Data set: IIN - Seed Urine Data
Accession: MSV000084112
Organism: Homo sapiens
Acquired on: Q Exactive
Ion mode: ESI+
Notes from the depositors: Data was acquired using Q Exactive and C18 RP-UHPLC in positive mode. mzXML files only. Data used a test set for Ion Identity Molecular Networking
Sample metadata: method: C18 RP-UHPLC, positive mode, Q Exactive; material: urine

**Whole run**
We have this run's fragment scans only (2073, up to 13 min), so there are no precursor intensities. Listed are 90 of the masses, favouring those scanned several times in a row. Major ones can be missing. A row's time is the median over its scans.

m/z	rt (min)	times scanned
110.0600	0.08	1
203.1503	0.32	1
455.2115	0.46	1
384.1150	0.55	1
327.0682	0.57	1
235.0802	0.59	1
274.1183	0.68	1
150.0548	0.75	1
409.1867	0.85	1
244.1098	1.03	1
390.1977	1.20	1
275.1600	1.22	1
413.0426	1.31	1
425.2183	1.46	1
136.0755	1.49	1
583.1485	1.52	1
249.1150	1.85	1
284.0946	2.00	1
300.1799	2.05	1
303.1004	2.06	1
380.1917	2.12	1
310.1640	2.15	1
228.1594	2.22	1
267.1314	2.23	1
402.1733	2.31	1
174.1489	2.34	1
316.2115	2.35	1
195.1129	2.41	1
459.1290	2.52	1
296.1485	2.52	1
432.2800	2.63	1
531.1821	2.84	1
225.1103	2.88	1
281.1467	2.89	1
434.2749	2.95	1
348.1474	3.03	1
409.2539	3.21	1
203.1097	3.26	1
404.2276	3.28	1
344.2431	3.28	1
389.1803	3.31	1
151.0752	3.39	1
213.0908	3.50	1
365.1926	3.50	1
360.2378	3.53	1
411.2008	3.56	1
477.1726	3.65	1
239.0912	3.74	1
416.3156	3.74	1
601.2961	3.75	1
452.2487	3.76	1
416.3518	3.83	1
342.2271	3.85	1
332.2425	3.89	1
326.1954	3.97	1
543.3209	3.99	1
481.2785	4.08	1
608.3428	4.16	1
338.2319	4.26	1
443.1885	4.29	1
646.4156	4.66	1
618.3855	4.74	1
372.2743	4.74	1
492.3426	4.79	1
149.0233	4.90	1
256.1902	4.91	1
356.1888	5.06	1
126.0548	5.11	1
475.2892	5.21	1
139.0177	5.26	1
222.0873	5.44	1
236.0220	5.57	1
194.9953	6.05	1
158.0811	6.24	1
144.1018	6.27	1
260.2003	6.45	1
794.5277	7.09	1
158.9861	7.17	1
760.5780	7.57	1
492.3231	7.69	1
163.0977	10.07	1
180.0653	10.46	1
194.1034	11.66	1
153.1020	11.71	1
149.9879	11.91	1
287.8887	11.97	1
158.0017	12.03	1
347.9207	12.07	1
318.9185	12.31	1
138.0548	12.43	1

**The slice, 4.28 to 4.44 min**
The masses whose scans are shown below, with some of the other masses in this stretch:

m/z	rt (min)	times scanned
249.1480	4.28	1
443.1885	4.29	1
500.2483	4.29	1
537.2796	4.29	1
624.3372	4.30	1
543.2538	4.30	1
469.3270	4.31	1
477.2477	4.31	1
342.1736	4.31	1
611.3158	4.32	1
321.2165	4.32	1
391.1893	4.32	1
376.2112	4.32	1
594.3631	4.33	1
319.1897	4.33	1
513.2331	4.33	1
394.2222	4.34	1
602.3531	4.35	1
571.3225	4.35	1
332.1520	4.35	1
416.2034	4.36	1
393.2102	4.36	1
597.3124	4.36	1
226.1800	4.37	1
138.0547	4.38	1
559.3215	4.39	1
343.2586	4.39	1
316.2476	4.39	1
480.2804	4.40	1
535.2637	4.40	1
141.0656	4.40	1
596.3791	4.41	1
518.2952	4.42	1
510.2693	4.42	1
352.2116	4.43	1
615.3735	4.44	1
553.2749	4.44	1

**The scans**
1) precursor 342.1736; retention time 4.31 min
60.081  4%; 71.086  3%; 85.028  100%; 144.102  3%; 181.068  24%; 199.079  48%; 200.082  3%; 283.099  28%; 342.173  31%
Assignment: Tentative composition C17H28NO4S+. This scan alone may not settle the call. Estimated probability 0.80.
Assigned peaks: 342.173 = C17H28NO4S+ (precursor); 283.099 = C14H19O4S+ (loss of C3H9N); 199.079 = C10H15O2S+; 181.068 = C10H13OS+; 85.028 = C4H5O2+; 60.081 = C3H10N+

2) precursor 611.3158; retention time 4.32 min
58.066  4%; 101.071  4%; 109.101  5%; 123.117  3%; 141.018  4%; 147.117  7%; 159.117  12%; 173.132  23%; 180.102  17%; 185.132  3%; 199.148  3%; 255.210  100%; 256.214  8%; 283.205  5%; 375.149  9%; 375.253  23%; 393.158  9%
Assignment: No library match. No formula scored well. Small ions: 173.132 C13H17+, 159.117 C12H15+, 147.117 C11H15+.

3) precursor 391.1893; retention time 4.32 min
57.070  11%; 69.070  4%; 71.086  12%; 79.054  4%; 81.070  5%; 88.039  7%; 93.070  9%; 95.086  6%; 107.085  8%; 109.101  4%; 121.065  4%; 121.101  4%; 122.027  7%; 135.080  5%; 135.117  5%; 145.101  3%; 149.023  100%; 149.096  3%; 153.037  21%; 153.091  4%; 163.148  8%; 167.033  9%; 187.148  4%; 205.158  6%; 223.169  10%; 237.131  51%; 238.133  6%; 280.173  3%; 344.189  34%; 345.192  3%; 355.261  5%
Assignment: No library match. Formula candidates: C17H31N2O6S+ 0.49. Small ions: 163.148 C12H19+, 135.080 C9H11O+, 107.085 C8H11+, 95.086 C7H11+, 93.070 C7H9+, 88.039 C3H6NO2+, 81.070 C6H9+, 71.086 C5H11+, 57.070 C4H9+.

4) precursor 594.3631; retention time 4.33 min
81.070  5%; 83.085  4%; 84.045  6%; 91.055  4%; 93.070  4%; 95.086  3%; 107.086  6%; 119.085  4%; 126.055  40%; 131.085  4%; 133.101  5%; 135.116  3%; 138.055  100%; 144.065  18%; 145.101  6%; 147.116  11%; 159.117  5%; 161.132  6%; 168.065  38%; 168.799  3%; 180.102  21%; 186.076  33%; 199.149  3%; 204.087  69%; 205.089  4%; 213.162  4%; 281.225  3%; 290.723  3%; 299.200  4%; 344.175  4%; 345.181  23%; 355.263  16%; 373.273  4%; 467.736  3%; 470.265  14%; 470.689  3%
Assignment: Ion C32H52NO9+, likely [M+H]+ of C32H51NO9; structure open. Estimated probability 0.75. Class: Steroids and steroid derivatives. This scan alone may not settle the call.
Assigned peaks: 373.273 = C24H37O3+; 355.263 = C24H35O2+; 204.087 = C8H14NO5+; 186.076 = C8H12NO4+; 180.102 = C10H14NO2+; 168.065 = C8H10NO3+; 161.132 = C12H17+; 159.117 = C12H15+; 147.116 = C11H15+; 145.101 = C11H13+; 144.065 = C6H10NO3+; 138.055 = C7H8NO2+; 133.101 = C10H13+; 126.055 = C6H8NO2+; 107.086 = C8H11+; 93.070 = C7H9+; 84.045 = C4H6NO+; 83.085 = C6H11+; 81.070 = C6H9+
Possible structures (probability): 0.31 CC(=O)NC1C(OC2C=C3CC(O)CCC3(C)C3CCC4(C)C(C(C)CCC(=O)O)CCC4C23)OC(CO)C(O)C1O as [M+H]+; 0.07 CC(=O)NC1C(OC2CCC3(C)C(C2)C(O)C(O)C2C4CCC(C(C)CCC(=O)O)C4(C)CCC23)OC(CO)C(O)C1O as [M+H-H2O]+; 0.62 none of these

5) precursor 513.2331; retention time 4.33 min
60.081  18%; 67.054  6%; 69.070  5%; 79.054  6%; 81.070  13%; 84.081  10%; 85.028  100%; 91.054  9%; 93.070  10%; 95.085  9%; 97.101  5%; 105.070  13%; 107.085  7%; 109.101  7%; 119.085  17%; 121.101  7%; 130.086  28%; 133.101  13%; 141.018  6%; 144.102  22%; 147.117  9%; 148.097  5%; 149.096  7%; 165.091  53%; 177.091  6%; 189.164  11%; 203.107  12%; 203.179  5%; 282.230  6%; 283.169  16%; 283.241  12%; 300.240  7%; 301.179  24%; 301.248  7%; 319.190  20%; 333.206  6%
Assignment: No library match. No formula scored well. Small ions: 149.096 C10H13O+, 148.097 C6H14NO3+, 147.117 C11H15+, 144.102 C7H14NO2+, 133.101 C10H13+, 130.086 C6H12NO2+, 121.101 C9H13+, 119.085 C9H11+, 109.101 C8H13+, 107.085 C8H11+, 105.070 C8H9+, 97.101 C7H13+, 95.085 C7H11+, 93.070 C7H9+, 91.054 C7H7+, 85.028 C4H5O2+, 84.081 C5H10N+, 81.070 C6H9+, 79.054 C6H7+, 69.070 C5H9+, 67.054 C5H7+, 60.081 C3H10N+. Commonly read as 85.028 (the acylcarnitine marker), though other structures fit.

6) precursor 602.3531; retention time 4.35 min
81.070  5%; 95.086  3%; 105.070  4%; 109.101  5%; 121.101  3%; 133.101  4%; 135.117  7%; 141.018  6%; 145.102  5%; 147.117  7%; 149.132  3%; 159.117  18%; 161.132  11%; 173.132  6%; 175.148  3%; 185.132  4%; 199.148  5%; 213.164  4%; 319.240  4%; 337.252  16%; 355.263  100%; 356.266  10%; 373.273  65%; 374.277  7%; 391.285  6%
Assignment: The ion is C30H52NO11+.

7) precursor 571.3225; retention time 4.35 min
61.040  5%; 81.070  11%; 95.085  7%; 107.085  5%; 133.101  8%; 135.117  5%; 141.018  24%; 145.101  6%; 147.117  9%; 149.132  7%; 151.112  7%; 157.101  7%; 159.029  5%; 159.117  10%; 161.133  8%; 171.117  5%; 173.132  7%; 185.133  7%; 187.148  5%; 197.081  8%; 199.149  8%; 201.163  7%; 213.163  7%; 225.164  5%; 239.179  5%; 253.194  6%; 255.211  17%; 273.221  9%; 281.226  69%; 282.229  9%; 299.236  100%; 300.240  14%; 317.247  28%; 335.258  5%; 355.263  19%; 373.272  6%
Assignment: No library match. Formula candidates: C28H47N2O10+ 0.39. Small ions: 173.132 C13H17+, 161.133 C12H17+, 159.117 C12H15+, 157.101 C12H13+, 151.112 C10H15O+, 149.132 C11H17+, 147.117 C11H15+, 145.101 C11H13+, 133.101 C10H13+, 95.085 C7H11+, 81.070 C6H9+.

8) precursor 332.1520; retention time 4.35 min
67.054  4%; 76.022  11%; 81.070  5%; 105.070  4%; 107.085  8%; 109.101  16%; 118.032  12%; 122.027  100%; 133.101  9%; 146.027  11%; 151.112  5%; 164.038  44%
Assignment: Ion C15H26NO5S+, likely [M+H]+ of C15H25NO5S; structure open. Estimated probability 0.90. Class: Carboxylic acids and derivatives.
Assigned peaks: 164.038 = C5H10NO3S+; 151.112 = C10H15O+; 146.027 = C5H8NO2S+; 133.101 = C10H13+; 122.027 = C3H8NO2S+; 118.032 = C4H8NOS+; 109.101 = C8H13+; 107.085 = C8H11+; 81.070 = C6H9+; 76.022 = C2H6NS+

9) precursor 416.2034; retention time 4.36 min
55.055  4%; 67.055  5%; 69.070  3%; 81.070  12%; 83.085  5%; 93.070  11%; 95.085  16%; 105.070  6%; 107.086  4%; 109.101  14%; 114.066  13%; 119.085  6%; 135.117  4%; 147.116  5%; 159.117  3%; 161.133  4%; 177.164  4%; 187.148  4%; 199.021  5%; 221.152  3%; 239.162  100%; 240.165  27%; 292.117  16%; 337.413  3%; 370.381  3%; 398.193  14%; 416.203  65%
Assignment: Ion C21H31NNaO6+, likely [M+Na]+ of C21H31NO6; structure open. This ion alone may not settle the call. Estimated probability 0.81.
Assigned peaks: 416.203 = C21H31NNaO6+ (precursor); 398.193 = C21H29NNaO5+ (loss of H2O); 292.117 = C15H18NO5+; 239.162 = C12H24NaO3+; 199.021 = C6H8NaO6+; 187.148 = C14H19+; 161.133 = C12H17+; 147.116 = C11H15+; 119.085 = C9H11+; 109.101 = C8H13+; 105.070 = C8H9+; 95.085 = C7H11+; 93.070 = C7H9+; 83.085 = C6H11+; 81.070 = C6H9+; 67.055 = C5H7+

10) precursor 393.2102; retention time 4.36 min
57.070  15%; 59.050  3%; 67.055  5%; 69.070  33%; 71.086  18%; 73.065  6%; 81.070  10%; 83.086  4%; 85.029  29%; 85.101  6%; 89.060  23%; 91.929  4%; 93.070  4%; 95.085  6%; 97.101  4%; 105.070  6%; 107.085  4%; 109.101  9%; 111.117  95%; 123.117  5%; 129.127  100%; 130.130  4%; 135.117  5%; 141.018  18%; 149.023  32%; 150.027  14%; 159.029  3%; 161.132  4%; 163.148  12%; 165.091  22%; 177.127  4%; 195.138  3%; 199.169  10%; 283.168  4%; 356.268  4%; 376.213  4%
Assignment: Tentative composition C18H33O9+. Estimated probability 0.60.
Assigned peaks: 199.169 = C12H23O2+; 165.091 = C10H13O2+; 163.148 = C12H19+; 149.023 = C8H5O3+; 141.018 = C6H5O4+; 135.117 = C10H15+; 129.127 = C8H17O+; 123.117 = C9H15+; 111.117 = C8H15+; 109.101 = C8H13+; 107.085 = C8H11+; 105.070 = C8H9+; 95.085 = C7H11+; 93.070 = C7H9+; 89.060 = C4H9O2+; 85.101 = C6H13+; 85.029 = C4H5O2+; 83.086 = C6H11+; 81.070 = C6H9+; 73.065 = C4H9O+; 71.086 = C5H11+; 69.070 = C5H9+; 67.055 = C5H7+; 57.070 = C4H9+

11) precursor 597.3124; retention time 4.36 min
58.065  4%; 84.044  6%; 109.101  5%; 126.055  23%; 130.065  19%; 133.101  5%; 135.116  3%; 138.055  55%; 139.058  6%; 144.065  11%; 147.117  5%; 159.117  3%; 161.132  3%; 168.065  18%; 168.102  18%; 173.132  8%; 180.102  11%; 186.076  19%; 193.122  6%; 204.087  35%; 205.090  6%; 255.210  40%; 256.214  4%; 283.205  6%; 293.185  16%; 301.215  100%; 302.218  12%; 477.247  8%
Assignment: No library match. Formula candidates: C28H45N4O10+ 0.10. Small ions: 173.132 C13H17+, 168.065 C8H10NO3+, 144.065 C6H10NO3+, 138.055 C7H8NO2+, 133.101 C10H13+, 130.065 C9H8N+, 126.055 C6H8NO2+, 109.101 C8H13+, 84.044 C4H6NO+. Commonly read as 130.065 (indole methylene), though other structures fit.

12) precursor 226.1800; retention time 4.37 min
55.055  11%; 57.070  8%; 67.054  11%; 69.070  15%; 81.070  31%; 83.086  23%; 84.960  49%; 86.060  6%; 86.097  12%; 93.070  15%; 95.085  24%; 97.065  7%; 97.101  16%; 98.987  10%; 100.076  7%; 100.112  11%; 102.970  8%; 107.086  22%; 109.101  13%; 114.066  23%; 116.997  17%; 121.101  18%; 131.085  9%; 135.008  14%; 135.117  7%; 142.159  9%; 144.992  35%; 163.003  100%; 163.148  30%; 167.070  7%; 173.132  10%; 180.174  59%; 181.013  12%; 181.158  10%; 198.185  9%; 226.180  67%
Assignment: The ion is C13H24NO2+. This ion alone may not settle the call. Estimated probability 0.97.
Assigned peaks: 226.180 = C13H24NO2+ (precursor); 198.185 = C12H24NO+ (loss of CO); 181.158 = C12H21O+ (loss of CH3NO); 180.174 = C12H22N+ (loss of CH2O2); 173.132 = C13H17+ (loss of 2 H2O + NH3); 163.148 = C12H19+ (loss of CH5NO2); 142.159 = C9H20N+ (loss of C4H4O2); 135.117 = C10H15+ (loss of C3H9NO2); 131.085 = C10H11+; 121.101 = C9H13+; 109.101 = C8H13+; 107.086 = C8H11+; 100.112 = C6H14N+; 100.076 = C5H10NO+; 97.101 = C7H13+; 97.065 = C6H9O+; 95.085 = C7H11+; 93.070 = C7H9+; 86.097 = C5H12N+; 86.060 = C4H8NO+; 83.086 = C6H11+; 81.070 = C6H9+; 69.070 = C5H9+; 67.054 = C5H7+; 57.070 = C4H9+; 55.055 = C4H7+

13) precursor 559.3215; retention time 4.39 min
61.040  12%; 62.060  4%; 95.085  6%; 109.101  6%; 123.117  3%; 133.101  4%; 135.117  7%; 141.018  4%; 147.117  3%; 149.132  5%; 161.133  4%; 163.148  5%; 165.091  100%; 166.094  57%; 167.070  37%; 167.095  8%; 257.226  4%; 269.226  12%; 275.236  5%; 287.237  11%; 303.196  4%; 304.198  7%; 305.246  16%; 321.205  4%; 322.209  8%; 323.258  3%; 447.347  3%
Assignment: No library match. Formula candidates: C27H47N2O10+ 0.43. Small ions: 135.117 C10H15+, 109.101 C8H13+, 95.085 C7H11+.

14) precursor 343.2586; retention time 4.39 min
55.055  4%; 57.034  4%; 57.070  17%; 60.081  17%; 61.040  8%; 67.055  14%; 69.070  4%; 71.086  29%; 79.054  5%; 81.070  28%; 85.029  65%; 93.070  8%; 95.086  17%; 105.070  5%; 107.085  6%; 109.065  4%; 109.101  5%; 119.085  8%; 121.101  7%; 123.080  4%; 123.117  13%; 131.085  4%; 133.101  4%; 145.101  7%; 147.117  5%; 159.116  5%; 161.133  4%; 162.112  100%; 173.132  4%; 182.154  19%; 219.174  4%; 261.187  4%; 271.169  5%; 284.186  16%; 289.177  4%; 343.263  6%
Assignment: Tentative composition C18H35N2O4+. Estimated probability 0.51.
Assigned peaks: 284.186 = C15H26NO4+ (loss of C3H9N); 219.174 = C15H23O+; 182.154 = C11H20NO+; 173.132 = C13H17+; 162.112 = C7H16NO3+; 161.133 = C12H17+; 159.116 = C12H15+; 147.117 = C11H15+; 145.101 = C11H13+; 131.085 = C10H11+; 123.117 = C9H15+; 121.101 = C9H13+; 119.085 = C9H11+; 109.101 = C8H13+; 107.085 = C8H11+; 105.070 = C8H9+; 95.086 = C7H11+; 93.070 = C7H9+; 85.029 = C4H5O2+; 81.070 = C6H9+; 79.054 = C6H7+; 71.086 = C5H11+; 67.055 = C5H7+; 60.081 = C3H10N+; 57.070 = C4H9+; 57.034 = C3H5O+

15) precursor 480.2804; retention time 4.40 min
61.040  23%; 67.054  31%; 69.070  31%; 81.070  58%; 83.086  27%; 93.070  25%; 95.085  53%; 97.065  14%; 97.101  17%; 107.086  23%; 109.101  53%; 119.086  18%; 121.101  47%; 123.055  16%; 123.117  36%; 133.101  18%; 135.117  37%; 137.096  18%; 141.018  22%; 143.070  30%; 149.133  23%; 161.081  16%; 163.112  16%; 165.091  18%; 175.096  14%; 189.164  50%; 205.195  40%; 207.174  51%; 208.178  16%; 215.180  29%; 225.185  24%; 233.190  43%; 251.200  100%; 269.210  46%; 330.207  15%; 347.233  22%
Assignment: Tentative composition C22H42NO10+. This scan alone may not settle the call. Estimated probability 0.71.
Assigned peaks: 330.207 = C20H28NO3+; 269.210 = C16H29O3+; 251.200 = C16H27O2+; 233.190 = C16H25O+; 225.185 = C14H25O2+; 215.180 = C16H23+; 207.174 = C14H23O+; 205.195 = C15H25+; 189.164 = C14H21+; 175.096 = C8H15O4+; 165.091 = C10H13O2+; 163.112 = C11H15O+; 161.081 = C7H13O4+; 149.133 = C11H17+; 143.070 = C7H11O3+; 141.018 = C6H5O4+; 137.096 = C9H13O+; 135.117 = C10H15+; 133.101 = C10H13+; 123.117 = C9H15+; 121.101 = C9H13+; 119.086 = C9H11+; 109.101 = C8H13+; 107.086 = C8H11+; 97.101 = C7H13+; 97.065 = C6H9O+; 95.085 = C7H11+; 93.070 = C7H9+; 83.086 = C6H11+; 81.070 = C6H9+; 69.070 = C5H9+; 67.054 = C5H7+

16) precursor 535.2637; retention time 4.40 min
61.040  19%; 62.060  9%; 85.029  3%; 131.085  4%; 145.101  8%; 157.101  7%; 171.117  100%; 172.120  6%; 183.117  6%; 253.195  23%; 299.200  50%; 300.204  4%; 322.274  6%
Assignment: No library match. Formula candidates: C27H39N2O9+ 0.21. Small ions: 171.117 C13H15+, 157.101 C12H13+, 145.101 C11H13+, 62.060 C2H8NO+.

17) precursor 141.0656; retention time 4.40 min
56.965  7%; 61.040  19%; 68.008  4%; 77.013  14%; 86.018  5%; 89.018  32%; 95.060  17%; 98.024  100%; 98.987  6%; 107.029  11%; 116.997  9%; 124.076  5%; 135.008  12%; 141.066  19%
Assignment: Ion C6H9N2O2+, likely [M+H]+ of C6H8N2O2; structure open. Estimated probability 0.73.
Assigned peaks: 141.066 = C6H9N2O2+ (precursor); 98.024 = C4H4NO2+ (loss of C2H5N); 95.060 = C5H7N2+ (loss of CH2O2); 77.013 = C4HN2+

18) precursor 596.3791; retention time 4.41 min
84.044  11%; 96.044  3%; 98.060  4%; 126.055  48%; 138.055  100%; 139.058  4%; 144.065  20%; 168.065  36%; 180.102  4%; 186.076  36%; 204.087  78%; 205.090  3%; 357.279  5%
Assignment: [M+H]+ of C32H53NO9; a weak lead is CC(=O)NC1C(OC2CC3C4CCC(C(C)CCC(=O)O)C4(C)CCC3C3(C)CCC(O)CC23)OC(CO)C(O)C1O or something close to it. Estimated probability 0.52. Class: Steroids and steroid derivatives.
Assigned peaks: 357.279 = C24H37O2+; 204.087 = C8H14NO5+; 186.076 = C8H12NO4+; 180.102 = C10H14NO2+; 168.065 = C8H10NO3+; 144.065 = C6H10NO3+; 138.055 = C7H8NO2+; 126.055 = C6H8NO2+; 98.060 = C5H8NO+; 84.044 = C4H6NO+
Possible structures for C32H53NO9 [M+H]+ (probability): 0.11 CC(=O)NC1C(OC2CC3C4CCC(C(C)CCC(=O)O)C4(C)CCC3C3(C)CCC(O)CC23)OC(CO)C(O)C1O; 0.08 CC(=O)NC1C(OC2CCC3(C)C(C2)CC(O)C2C3CCC3(C)C(C(C)CCC(=O)O)CCC23)OC(CO)C(O)C1O; 0.05 CC(=O)NC1C(OC2CC3CC(O)CCC3(C)C3CCC4(C)C(C(C)CCC(=O)O)CCC4C23)OC(CO)C(O)C1O; 0.05 CC(=O)NC1C(OC2CCC3(C)C(CCC4C3CC(O)C3(C)C(C(C)CCC(=O)O)CCC43)C2)OC(CO)C(O)C1O; 0.04 CC(=O)NC1C(OC2CCC3(C)C(C2)C(O)CC2C4CCC(C(C)CCC(=O)O)C4(C)CCC23)OC(CO)C(O)C1O; 0.67 none of these

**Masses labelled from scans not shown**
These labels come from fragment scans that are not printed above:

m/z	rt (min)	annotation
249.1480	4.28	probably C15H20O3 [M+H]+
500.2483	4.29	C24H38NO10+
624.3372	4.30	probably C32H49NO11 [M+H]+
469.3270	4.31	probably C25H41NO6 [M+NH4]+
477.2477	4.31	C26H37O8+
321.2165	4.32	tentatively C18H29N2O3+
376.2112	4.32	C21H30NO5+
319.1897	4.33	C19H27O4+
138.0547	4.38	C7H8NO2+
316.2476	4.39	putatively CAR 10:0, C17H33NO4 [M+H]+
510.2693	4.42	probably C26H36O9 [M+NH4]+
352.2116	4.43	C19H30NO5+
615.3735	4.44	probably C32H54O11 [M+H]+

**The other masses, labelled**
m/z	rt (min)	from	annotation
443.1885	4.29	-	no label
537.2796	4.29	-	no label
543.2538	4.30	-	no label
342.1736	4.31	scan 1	tentatively C17H28NO4S+
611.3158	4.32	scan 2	no label
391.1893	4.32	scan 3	no label
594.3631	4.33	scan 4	probably C32H51NO9 [M+H]+
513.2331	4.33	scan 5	no label
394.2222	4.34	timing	probably [M+H]+ of the molecule that gives 416.2034 (C21H31NO6)
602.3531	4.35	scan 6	probably C30H52NO11+
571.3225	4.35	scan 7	no label
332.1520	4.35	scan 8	probably C15H25NO5S [M+H]+
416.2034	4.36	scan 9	probably C21H31NO6 [M+Na]+
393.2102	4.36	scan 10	tentatively C18H33O9+
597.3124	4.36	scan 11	no label
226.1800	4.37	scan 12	probably C13H24NO2+
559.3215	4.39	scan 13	no label
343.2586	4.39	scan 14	tentatively C18H35N2O4+
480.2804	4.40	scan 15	tentatively C22H42NO10+
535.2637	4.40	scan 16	no label
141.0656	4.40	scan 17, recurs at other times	probably C6H8N2O2 [M+H]+ (perhaps background, or a peak's tail)
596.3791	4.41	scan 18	tentatively CC(=O)NC1C(OC2CC3C4CCC(C(C)CCC(=O)O)C4(C)CCC3C3(C)CCC(O)CC23)OC(CO)C(O)C1O or an isomer, C32H53NO9 [M+H]+
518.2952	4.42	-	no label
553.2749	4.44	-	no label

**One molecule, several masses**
- At 4.36 min, 2 masses probably come from one molecule, C21H31NO6: 416.2034 [M+Na]+ and 394.2222 [M+H]+.